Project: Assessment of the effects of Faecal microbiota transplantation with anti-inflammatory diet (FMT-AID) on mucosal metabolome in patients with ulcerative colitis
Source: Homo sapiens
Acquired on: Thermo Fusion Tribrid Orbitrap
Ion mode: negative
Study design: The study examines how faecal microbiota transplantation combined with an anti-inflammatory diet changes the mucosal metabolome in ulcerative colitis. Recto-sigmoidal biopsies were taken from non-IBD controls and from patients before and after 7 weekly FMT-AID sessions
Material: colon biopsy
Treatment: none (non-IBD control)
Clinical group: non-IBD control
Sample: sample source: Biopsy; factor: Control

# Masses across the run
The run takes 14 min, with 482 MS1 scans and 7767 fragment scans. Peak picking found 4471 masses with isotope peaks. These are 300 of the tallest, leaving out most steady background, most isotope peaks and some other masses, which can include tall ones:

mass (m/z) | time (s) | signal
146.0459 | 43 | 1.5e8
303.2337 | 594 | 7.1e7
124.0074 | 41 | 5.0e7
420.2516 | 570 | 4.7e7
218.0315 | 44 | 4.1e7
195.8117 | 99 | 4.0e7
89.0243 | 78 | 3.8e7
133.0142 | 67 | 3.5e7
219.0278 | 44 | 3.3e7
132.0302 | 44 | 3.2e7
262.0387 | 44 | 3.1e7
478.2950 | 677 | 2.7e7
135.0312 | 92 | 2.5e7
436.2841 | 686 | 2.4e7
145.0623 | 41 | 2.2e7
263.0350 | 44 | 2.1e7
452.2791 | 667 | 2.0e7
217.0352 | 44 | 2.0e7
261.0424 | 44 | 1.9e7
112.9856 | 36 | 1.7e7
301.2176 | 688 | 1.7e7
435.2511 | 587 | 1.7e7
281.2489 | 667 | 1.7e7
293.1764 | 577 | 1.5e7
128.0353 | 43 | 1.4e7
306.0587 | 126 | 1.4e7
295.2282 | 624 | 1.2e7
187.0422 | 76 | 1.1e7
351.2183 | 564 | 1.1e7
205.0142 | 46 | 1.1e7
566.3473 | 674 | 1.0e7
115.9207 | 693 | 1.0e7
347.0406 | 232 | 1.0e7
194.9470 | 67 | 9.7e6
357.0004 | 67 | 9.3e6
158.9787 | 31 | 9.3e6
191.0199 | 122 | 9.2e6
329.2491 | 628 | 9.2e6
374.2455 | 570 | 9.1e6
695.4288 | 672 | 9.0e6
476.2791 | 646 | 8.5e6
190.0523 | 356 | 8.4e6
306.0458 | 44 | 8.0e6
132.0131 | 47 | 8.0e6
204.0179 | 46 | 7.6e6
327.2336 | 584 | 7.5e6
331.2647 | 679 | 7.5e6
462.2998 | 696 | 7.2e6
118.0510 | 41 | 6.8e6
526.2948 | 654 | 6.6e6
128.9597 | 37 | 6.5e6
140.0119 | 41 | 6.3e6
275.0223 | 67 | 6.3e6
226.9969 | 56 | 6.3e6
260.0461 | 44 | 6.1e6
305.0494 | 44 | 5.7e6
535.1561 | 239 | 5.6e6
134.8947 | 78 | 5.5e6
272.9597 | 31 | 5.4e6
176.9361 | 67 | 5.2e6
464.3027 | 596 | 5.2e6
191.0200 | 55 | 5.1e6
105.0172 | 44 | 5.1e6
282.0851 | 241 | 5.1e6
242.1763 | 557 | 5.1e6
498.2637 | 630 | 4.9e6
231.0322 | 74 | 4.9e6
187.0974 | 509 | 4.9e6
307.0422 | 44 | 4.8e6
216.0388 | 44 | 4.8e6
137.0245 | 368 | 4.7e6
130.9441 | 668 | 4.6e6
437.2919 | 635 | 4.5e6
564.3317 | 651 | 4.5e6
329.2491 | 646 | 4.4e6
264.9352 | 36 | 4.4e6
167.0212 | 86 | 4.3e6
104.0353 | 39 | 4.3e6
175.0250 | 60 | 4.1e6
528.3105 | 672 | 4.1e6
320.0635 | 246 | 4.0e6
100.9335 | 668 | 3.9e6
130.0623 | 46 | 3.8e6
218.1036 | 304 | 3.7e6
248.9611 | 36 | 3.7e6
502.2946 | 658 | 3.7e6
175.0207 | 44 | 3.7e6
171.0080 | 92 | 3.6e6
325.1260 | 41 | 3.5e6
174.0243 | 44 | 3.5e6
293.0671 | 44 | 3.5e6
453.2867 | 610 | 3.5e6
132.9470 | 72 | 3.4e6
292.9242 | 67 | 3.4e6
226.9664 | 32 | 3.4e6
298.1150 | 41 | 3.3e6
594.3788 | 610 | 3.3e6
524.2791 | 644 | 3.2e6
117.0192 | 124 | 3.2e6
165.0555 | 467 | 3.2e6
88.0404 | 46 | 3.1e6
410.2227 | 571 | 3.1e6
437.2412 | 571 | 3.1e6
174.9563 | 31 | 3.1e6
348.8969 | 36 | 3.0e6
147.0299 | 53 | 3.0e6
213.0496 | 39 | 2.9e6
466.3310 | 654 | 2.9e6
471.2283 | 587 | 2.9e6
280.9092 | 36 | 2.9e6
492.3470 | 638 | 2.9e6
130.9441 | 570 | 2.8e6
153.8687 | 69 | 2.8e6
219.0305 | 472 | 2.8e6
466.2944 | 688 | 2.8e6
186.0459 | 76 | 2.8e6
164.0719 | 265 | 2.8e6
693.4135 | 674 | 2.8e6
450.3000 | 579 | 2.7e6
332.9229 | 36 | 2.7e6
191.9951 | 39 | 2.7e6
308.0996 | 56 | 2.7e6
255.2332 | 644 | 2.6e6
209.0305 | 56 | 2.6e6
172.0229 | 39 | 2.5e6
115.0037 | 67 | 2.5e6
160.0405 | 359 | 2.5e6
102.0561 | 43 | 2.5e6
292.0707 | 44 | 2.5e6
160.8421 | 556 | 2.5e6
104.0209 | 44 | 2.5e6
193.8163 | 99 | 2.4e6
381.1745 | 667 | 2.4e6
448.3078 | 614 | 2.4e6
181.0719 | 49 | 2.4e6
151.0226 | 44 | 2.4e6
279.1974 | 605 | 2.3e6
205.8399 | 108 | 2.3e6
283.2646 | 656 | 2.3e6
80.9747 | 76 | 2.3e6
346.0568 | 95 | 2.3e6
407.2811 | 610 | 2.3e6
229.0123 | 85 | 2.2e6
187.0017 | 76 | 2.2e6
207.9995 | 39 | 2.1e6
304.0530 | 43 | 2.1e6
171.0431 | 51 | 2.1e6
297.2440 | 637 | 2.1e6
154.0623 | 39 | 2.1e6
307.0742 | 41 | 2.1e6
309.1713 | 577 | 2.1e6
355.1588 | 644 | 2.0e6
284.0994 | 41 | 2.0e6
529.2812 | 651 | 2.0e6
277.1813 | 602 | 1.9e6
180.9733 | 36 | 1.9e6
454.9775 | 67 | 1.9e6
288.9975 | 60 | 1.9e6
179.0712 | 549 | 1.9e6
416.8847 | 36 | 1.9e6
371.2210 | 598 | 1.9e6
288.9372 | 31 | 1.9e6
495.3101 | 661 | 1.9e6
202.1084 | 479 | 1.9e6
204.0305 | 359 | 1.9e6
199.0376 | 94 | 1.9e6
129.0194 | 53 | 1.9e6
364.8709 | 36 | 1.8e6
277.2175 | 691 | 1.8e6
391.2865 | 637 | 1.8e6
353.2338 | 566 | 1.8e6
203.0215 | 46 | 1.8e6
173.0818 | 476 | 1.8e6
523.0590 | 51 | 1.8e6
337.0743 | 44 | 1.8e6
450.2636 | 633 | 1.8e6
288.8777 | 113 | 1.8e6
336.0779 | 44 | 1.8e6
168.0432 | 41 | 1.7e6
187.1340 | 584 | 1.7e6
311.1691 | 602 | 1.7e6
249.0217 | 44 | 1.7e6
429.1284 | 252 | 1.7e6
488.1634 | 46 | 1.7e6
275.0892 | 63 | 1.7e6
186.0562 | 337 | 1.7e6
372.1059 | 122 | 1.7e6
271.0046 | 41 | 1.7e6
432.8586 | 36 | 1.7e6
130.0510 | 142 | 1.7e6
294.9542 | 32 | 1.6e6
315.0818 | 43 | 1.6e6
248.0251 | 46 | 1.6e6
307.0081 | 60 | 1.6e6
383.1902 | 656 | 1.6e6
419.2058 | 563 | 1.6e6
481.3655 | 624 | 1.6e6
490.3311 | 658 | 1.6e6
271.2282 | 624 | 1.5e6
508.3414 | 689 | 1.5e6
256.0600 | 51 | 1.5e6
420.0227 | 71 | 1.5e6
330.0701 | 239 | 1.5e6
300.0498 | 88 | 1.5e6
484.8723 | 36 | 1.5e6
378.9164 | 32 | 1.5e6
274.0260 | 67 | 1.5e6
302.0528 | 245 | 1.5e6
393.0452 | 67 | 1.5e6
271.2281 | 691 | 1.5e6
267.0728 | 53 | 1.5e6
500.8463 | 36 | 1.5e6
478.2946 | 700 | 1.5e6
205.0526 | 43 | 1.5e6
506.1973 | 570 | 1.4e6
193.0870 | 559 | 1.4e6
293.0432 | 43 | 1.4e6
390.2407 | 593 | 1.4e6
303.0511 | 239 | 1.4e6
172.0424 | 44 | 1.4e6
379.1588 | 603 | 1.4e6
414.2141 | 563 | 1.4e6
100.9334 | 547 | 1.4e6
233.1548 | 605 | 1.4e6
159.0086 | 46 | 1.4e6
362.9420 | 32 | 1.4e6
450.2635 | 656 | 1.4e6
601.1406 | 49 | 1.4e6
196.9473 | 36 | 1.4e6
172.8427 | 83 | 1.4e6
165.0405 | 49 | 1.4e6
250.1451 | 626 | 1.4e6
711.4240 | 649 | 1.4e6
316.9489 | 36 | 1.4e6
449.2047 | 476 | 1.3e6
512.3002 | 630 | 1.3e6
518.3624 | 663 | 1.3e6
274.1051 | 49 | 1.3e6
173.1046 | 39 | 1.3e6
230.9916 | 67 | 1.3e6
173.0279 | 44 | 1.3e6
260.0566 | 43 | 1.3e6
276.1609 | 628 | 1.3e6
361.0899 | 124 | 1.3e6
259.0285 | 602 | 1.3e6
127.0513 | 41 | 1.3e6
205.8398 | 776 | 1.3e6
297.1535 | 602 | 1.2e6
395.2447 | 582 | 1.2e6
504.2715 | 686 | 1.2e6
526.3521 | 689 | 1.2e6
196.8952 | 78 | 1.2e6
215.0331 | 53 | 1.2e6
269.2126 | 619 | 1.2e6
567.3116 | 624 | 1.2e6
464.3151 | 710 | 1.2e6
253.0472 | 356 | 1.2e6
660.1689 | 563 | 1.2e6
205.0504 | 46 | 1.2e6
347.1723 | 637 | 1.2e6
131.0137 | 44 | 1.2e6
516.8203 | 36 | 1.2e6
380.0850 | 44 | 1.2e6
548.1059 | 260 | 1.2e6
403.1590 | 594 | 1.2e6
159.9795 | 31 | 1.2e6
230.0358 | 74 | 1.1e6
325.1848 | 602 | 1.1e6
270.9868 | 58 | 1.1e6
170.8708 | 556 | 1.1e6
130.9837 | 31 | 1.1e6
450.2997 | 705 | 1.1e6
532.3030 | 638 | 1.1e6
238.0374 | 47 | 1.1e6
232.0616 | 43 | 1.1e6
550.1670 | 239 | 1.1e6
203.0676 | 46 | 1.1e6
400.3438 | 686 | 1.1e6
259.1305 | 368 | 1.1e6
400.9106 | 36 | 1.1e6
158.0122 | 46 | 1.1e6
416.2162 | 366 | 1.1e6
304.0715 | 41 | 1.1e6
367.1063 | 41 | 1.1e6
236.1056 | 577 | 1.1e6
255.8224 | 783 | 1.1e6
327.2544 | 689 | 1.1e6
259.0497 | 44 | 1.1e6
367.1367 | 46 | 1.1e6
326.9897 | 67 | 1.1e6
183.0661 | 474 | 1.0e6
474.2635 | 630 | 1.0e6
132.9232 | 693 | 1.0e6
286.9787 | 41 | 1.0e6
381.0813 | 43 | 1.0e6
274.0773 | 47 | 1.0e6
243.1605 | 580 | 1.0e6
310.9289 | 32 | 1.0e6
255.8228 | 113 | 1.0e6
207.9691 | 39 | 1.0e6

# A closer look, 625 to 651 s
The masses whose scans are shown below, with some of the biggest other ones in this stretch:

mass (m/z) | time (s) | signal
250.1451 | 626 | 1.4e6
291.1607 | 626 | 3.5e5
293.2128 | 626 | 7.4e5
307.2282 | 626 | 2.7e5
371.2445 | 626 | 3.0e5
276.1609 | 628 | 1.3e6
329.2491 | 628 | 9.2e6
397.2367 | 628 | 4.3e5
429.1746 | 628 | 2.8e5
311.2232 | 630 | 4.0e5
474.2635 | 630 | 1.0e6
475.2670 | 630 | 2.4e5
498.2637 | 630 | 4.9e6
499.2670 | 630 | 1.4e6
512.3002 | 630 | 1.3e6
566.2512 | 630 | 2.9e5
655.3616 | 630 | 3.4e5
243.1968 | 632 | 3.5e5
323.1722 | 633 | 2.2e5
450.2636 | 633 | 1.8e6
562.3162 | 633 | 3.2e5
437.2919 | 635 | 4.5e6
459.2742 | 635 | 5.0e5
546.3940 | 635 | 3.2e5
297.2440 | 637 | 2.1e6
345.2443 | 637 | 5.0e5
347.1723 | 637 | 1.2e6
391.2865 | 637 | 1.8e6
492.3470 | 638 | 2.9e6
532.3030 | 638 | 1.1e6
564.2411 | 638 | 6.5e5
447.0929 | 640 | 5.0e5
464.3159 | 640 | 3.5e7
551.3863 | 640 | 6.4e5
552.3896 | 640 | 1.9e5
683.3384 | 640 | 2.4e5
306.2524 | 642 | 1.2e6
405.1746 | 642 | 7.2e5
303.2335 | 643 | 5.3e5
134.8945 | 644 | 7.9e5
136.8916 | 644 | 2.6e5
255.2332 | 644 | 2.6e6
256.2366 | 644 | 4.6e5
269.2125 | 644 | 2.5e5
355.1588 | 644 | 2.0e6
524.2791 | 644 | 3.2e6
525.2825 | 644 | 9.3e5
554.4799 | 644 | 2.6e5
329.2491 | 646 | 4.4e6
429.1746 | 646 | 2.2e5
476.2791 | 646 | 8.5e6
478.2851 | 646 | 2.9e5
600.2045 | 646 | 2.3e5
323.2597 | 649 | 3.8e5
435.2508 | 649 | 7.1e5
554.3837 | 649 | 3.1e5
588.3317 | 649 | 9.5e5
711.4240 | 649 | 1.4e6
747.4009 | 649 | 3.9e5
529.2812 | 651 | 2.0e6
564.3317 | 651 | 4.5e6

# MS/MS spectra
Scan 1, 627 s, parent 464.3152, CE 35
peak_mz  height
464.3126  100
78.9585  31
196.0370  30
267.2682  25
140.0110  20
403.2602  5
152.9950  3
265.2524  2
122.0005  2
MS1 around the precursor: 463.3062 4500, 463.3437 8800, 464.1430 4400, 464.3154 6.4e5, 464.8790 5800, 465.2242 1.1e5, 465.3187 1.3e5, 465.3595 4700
Composition C23H47NO6P-; not identified further. Confidence 1.00. Class: Glycerophospholipids.
Assigned peaks:
  78.9585 O3P-
  122.0005 C2H5NO3P-
  140.0110 C2H7NO4P-
  152.9950 C3H6O5P-
  196.0370 C5H11NO5P-
  265.2524 C18H33O-
  267.2682 C18H35O-
  403.2602 C21H40O5P- loss of C2H7NO
  464.3126 precursor

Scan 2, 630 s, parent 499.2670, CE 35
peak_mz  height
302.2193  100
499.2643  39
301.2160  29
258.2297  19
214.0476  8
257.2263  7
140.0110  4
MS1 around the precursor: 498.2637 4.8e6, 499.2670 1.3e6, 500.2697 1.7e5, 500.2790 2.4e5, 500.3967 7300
Composition C25H41NO7P-; not identified further. The selected precursor is its M+1 isotope peak.

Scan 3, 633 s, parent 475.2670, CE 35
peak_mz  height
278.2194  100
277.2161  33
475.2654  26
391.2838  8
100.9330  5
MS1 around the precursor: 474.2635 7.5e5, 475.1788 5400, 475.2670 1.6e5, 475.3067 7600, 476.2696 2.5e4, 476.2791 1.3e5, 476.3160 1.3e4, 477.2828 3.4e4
Composition C23H41NO7P-; not identified further. The selected precursor is its M+1 isotope peak.

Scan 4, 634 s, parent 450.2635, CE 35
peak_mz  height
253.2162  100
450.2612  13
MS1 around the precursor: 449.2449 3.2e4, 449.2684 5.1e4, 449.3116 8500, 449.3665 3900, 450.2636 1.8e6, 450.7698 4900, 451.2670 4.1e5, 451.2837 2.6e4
A weak lead: LPE 16:1, C21H42NO7P, [M-H]-. Confidence 0.64.
Assigned peaks:
  253.2162 C16H29O2-
  450.2612 precursor

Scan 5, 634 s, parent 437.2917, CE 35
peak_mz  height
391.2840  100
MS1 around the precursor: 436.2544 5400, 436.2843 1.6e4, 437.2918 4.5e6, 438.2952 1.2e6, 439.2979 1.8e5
Composition C25H41O6-; not identified further. This scan alone may not settle the call. Confidence 0.96.
Assigned peaks:
  391.2840 C24H39O4- loss of CH2O2

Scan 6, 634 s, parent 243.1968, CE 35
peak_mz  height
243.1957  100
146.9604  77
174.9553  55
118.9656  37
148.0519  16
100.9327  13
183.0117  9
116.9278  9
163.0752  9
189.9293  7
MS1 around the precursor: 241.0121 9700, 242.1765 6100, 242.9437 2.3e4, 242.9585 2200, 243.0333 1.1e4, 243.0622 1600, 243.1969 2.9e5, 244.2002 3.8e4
Tentative composition C14H27O3-. This scan alone may not settle the call. Some main peaks are unassigned, so the spectrum may be mixed.

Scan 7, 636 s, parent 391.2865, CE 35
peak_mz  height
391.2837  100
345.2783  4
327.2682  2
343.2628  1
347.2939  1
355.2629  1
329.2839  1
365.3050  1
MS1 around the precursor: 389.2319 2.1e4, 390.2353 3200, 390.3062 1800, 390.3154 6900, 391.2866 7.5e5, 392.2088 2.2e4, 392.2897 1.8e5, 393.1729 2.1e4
Appears at about the same time as scan 5, and the two masses fit one molecule, C24H40O4, as [M+HCOO]- there and [M-H]- here. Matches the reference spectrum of Deoxycholic acid. Formula C24H40O4, ion [M-H]-, structure C12CCC(C(C)CCC(=O)O)C1(C)C(O)CC1C2CCC2CC(O)CCC21C. The spectrum does not separate it from ChenoDeoxyCholic acid (CC(CCC(=O)O)C1CCC2C3C(O)CC4CC(O)CCC4(C)C3CCC12C).
Assigned peaks:
  327.2682 C23H35O- loss of CH2O2 + H2O
  329.2839 C23H37O- loss of CH2O3
  343.2628 C23H35O2- loss of CH4O2
  345.2783 C23H37O2- loss of CH2O2
  347.2939 C23H39O2- loss of CO2
  355.2629 C24H35O2- loss of 2 H2O
  391.2837 precursor

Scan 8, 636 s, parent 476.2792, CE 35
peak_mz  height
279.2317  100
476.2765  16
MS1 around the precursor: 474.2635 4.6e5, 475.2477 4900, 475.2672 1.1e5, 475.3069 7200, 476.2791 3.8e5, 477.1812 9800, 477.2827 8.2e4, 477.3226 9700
Lipid: LPE 18:2 (C23H44NO7P, [M-H]-). Double-bond position and branching are not determined.
Assigned peaks:
  279.2317 C18H31O2-
  476.2765 precursor

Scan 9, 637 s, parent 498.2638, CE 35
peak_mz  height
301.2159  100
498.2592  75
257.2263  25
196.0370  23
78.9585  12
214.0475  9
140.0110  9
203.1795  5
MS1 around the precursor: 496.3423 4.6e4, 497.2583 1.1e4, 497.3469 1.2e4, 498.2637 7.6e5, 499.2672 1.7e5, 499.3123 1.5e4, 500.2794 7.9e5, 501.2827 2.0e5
Lipid: LPE 20:5 (C25H42NO7P, [M-H]-).
Assigned peaks:
  78.9585 O3P-
  140.0110 C2H7NO4P-
  196.0370 C5H11NO5P-
  203.1795 C15H23-
  214.0475 C5H13NO6P-
  257.2263 C19H29-
  301.2159 C20H29O2-
  498.2592 precursor

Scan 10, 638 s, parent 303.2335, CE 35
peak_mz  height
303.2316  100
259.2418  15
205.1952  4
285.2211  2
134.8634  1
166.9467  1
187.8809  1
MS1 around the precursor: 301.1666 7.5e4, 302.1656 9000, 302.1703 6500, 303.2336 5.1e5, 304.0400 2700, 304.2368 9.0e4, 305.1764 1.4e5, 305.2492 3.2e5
Composition C20H31O2-; not identified further. Confidence 1.00. Class: Fatty Acyls.
Assigned peaks:
  205.1952 C15H25- loss of C5H6O2
  259.2418 C19H31- loss of CO2
  285.2211 C20H29O- loss of H2O
  303.2316 precursor

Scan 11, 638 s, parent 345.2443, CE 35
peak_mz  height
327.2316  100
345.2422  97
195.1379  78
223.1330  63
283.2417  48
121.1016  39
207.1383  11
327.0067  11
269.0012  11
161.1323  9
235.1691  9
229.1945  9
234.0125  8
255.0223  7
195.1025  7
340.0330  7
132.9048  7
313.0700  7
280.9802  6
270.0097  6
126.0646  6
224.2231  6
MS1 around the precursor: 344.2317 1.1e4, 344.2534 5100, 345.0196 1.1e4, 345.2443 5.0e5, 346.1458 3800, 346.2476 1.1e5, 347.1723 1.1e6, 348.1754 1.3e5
Probably FA 22:5;O, C22H34O3, as [M-H]-. Confidence 0.90.
Assigned peaks:
  121.1016 C9H13-
  161.1323 C12H17-
  195.1025 C11H15O3-
  195.1379 C12H19O2-
  207.1383 C13H19O2-
  223.1330 C13H19O3-
  229.1945 C17H25-
  235.1691 C15H23O2-
  283.2417 C21H31- loss of CH2O3
  327.2316 C22H31O2- loss of H2O
  345.2422 precursor

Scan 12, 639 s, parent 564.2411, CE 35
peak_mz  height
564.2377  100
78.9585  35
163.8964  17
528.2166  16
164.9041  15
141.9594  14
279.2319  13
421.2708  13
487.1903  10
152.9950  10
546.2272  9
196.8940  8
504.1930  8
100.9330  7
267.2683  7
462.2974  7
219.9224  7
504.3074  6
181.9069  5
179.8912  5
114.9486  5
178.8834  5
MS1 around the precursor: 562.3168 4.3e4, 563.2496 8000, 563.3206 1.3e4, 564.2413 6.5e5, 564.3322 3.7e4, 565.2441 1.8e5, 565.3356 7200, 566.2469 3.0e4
Losses from the precursor: H2O to 546.2272, 2 H2O to 528.2166.

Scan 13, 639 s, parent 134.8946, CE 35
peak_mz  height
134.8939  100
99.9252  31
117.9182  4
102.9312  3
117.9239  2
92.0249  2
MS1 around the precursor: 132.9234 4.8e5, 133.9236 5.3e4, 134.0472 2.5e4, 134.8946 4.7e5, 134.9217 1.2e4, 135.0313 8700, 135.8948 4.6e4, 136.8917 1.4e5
Likely inorganic or metal-containing ion. Confidence 0.80.

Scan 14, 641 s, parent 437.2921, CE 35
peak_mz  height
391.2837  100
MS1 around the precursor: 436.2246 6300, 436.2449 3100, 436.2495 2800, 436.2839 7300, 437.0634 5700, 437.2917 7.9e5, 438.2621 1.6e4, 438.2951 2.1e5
Appears at about the same time as scan 7, and the two masses fit one molecule, C24H40O4, as [M-H]- there and [M+HCOO]- here. So this ion is probably C25H41O6-.
Assigned peaks:
  391.2837 C24H39O4- loss of CH2O2

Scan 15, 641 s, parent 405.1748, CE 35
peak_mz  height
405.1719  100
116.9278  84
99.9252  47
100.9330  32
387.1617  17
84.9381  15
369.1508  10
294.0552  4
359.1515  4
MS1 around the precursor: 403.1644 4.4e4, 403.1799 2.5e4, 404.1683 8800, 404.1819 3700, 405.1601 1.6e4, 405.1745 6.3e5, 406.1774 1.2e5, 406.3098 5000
Losses from the precursor: H2O to 387.1617, 2 H2O to 369.1508.

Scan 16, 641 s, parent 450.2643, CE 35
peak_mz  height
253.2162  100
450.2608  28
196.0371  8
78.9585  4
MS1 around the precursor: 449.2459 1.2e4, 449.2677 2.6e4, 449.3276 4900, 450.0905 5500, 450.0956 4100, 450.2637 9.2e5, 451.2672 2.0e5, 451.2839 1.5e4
Level 3: LPE 16:1 | C21H42NO7P | [M-H]-.
Assigned peaks:
  78.9585 O3P-
  196.0371 C5H11NO5P-
  253.2162 C16H29O2-
  450.2608 precursor

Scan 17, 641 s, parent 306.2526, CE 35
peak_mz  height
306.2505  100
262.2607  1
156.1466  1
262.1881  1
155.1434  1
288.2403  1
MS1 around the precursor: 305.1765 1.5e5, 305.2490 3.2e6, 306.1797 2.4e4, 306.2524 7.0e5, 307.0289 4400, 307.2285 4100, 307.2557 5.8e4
Composition C20H33O2-; not identified further. The selected precursor is its M+1 isotope peak.

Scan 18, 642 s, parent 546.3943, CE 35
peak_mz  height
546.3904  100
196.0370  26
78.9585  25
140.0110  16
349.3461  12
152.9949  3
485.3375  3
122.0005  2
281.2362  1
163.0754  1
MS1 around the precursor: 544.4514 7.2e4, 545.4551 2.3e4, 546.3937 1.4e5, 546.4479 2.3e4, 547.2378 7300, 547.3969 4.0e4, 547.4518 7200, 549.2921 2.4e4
Composition C29H57NO6P-; not identified further. Confidence 0.99. Class: Glycerophospholipids.
Assigned peaks:
  78.9585 O3P-
  122.0005 C2H5NO3P-
  140.0110 C2H7NO4P-
  152.9949 C3H6O5P-
  163.0754 C10H11O2-
  196.0370 C5H11NO5P-
  349.3461 C24H45O-
  485.3375 C27H50O5P- loss of C2H7NO
  546.3904 precursor

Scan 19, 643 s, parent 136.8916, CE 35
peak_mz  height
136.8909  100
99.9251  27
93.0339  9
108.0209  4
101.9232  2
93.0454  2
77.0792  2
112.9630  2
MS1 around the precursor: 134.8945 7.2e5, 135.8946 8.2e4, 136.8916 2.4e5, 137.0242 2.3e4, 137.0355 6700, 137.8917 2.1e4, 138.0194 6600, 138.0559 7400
Not annotated.

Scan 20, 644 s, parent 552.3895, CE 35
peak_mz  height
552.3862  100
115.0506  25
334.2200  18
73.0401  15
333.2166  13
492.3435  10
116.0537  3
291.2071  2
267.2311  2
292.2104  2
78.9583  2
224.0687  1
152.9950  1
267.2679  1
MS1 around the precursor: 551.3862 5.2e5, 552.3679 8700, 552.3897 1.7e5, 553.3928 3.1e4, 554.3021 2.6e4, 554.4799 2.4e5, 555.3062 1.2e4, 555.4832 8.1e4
[M-H]- of C34H52N2O4, probably Antioxidant 1024, CC(C)(C)c1cc(CCC(=O)NNC(=O)CCc2cc(C(C)(C)C)c(O)c(C(C)(C)C)c2)cc(C(C)(C)C)c1O. Confidence 0.75. Class: Benzene and substituted derivatives. The selected precursor is its M+1 isotope peak.

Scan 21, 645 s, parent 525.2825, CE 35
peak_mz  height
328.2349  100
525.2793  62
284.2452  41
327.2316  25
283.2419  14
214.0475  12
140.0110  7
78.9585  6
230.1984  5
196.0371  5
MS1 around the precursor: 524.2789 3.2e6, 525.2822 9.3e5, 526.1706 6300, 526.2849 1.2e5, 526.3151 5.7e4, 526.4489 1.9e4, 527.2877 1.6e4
Composition C27H43NO7P-; not identified further. The selected precursor is its M+1 isotope peak.

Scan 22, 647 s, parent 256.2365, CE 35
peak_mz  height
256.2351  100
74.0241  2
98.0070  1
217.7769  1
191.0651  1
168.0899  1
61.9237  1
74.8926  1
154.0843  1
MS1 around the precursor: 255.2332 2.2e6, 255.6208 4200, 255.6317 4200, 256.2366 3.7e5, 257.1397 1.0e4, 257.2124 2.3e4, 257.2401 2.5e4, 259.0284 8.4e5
Tentative composition C16H31O2-. The selected precursor is its M+1 isotope peak.

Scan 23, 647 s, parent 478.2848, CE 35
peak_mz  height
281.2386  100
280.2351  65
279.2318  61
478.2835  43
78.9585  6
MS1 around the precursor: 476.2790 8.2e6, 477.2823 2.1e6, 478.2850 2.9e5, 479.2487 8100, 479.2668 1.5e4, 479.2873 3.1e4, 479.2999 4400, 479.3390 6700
Probably LPE 18:2, C23H44NO7P, as [M-H]-. The selected precursor is its M+2 isotope peak. Confidence 0.82.

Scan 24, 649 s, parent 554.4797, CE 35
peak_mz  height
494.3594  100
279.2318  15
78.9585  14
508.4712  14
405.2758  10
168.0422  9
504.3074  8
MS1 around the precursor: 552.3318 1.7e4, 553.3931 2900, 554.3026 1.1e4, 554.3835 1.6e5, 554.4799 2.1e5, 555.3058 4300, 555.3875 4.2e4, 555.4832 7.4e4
Composition C33H64NO5-; not identified further. Some main peaks are unassigned, so the spectrum may be mixed.

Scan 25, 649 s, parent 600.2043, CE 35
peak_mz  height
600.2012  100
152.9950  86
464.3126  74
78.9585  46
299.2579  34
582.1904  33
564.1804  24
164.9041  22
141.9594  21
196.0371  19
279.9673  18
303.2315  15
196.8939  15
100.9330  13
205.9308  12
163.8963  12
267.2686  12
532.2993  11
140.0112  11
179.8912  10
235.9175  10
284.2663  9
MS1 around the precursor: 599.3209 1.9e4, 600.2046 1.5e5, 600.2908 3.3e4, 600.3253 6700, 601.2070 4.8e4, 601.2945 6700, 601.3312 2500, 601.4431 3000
Losses from the precursor: H2O to 582.1904, 2 H2O to 564.1804.

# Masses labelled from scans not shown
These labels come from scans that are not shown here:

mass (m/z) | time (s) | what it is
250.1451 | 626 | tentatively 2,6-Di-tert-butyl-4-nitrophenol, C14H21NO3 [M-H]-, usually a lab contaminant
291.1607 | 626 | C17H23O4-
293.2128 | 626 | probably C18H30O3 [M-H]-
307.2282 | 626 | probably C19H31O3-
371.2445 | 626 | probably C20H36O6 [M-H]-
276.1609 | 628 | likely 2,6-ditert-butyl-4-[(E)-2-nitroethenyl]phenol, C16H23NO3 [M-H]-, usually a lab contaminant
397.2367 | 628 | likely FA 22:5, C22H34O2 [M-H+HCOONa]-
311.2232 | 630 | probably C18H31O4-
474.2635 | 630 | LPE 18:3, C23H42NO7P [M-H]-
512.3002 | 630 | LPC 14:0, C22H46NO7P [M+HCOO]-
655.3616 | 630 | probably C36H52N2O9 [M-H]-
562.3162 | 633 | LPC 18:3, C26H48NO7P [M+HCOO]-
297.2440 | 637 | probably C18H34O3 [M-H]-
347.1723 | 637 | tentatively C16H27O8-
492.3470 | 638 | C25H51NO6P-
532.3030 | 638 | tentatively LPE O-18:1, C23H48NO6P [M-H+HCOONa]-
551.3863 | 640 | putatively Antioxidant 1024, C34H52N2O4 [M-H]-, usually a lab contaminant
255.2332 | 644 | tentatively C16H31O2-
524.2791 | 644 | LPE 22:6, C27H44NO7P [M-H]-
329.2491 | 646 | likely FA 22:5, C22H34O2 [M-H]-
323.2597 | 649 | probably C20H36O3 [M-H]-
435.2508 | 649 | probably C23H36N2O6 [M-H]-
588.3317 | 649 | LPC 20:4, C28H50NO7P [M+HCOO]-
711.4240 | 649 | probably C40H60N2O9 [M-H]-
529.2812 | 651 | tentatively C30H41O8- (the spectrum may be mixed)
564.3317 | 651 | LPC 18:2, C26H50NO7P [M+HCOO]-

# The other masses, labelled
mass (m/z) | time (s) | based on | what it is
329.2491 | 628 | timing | probably [M-H]- of the molecule that gives 397.2367 (likely FA 22:5)
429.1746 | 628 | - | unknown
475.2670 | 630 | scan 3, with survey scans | probably an isotope peak of 474.2635
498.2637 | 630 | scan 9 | LPE 20:5, C25H42NO7P [M-H]-
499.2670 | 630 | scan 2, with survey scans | probably an isotope peak of 498.2637
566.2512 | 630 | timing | probably [M-H+HCOONa]- of the molecule that gives 498.2637 (LPE 20:5)
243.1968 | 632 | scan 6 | tentatively C14H27O3- (the spectrum may be mixed)
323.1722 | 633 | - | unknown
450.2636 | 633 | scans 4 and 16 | LPE 16:1, C21H42NO7P [M-H]-
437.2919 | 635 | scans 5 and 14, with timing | probably [M+HCOO]- of the molecule that gives 391.2865 (putatively Deoxycholic acid or an isomer)
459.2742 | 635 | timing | probably [M-H+HCOONa]- of the molecule that gives 391.2865 (putatively Deoxycholic acid or an isomer)
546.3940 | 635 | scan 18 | C29H57NO6P-
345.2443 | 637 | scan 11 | likely FA 22:5;O, C22H34O3 [M-H]-
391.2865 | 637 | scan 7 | putatively Deoxycholic acid or an isomer, C24H40O4 [M-H]-
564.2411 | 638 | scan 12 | unknown
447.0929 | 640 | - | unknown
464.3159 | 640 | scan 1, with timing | probably [M-H]- of the molecule that gives 532.3030 (tentatively LPE O-18:1)
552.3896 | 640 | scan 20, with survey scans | probably an isotope peak of 551.3863
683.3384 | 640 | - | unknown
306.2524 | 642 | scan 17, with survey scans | probably an isotope peak of 305.2490
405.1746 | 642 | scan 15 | unknown
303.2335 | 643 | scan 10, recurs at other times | C20H31O2- (perhaps background, or a peak's tail)
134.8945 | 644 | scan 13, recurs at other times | probably an inorganic or metal-containing ion (perhaps background, or a peak's tail)
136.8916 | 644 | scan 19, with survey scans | probably an isotope peak of 134.8945
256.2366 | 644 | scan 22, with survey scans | probably an isotope peak of 255.2332
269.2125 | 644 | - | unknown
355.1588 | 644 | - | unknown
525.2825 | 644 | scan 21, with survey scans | probably an isotope peak of 524.2791
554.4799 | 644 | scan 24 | probably C33H64NO5- (the spectrum may be mixed)
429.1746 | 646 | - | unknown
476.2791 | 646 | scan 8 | LPE 18:2, C23H44NO7P [M-H]-
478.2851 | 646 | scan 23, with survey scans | probably an isotope peak of 476.2791
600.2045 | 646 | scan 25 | unknown
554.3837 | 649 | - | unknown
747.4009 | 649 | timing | probably [M+Cl]- of the molecule that gives 711.4240 (C40H60N2O9)

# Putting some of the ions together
- At 628 s, 2 masses probably come from one molecule, likely FA 22:5 (C22H34O2): 397.2367 [M-H+HCOONa]- and 329.2491 [M-H]-.
- At 630 s, 2 masses probably come from one molecule, LPE 20:5 (C25H42NO7P): 498.2637 [M-H]- and 566.2512 [M-H+HCOONa]-.
- At 637 s, 3 masses probably come from one molecule, putatively Deoxycholic acid or an isomer (C24H40O4): 391.2865 [M-H]-, 437.2919 [M+HCOO]- and 459.2742 [M-H+HCOONa]-.
- At 638 s, 2 masses probably come from one molecule, tentatively LPE O-18:1 (C23H48NO6P): 532.3030 [M-H+HCOONa]- and 464.3159 [M-H]-.
- At 649 s, 2 masses probably come from one molecule, C40H60N2O9: 711.4240 [M-H]- and 747.4009 [M+Cl]-.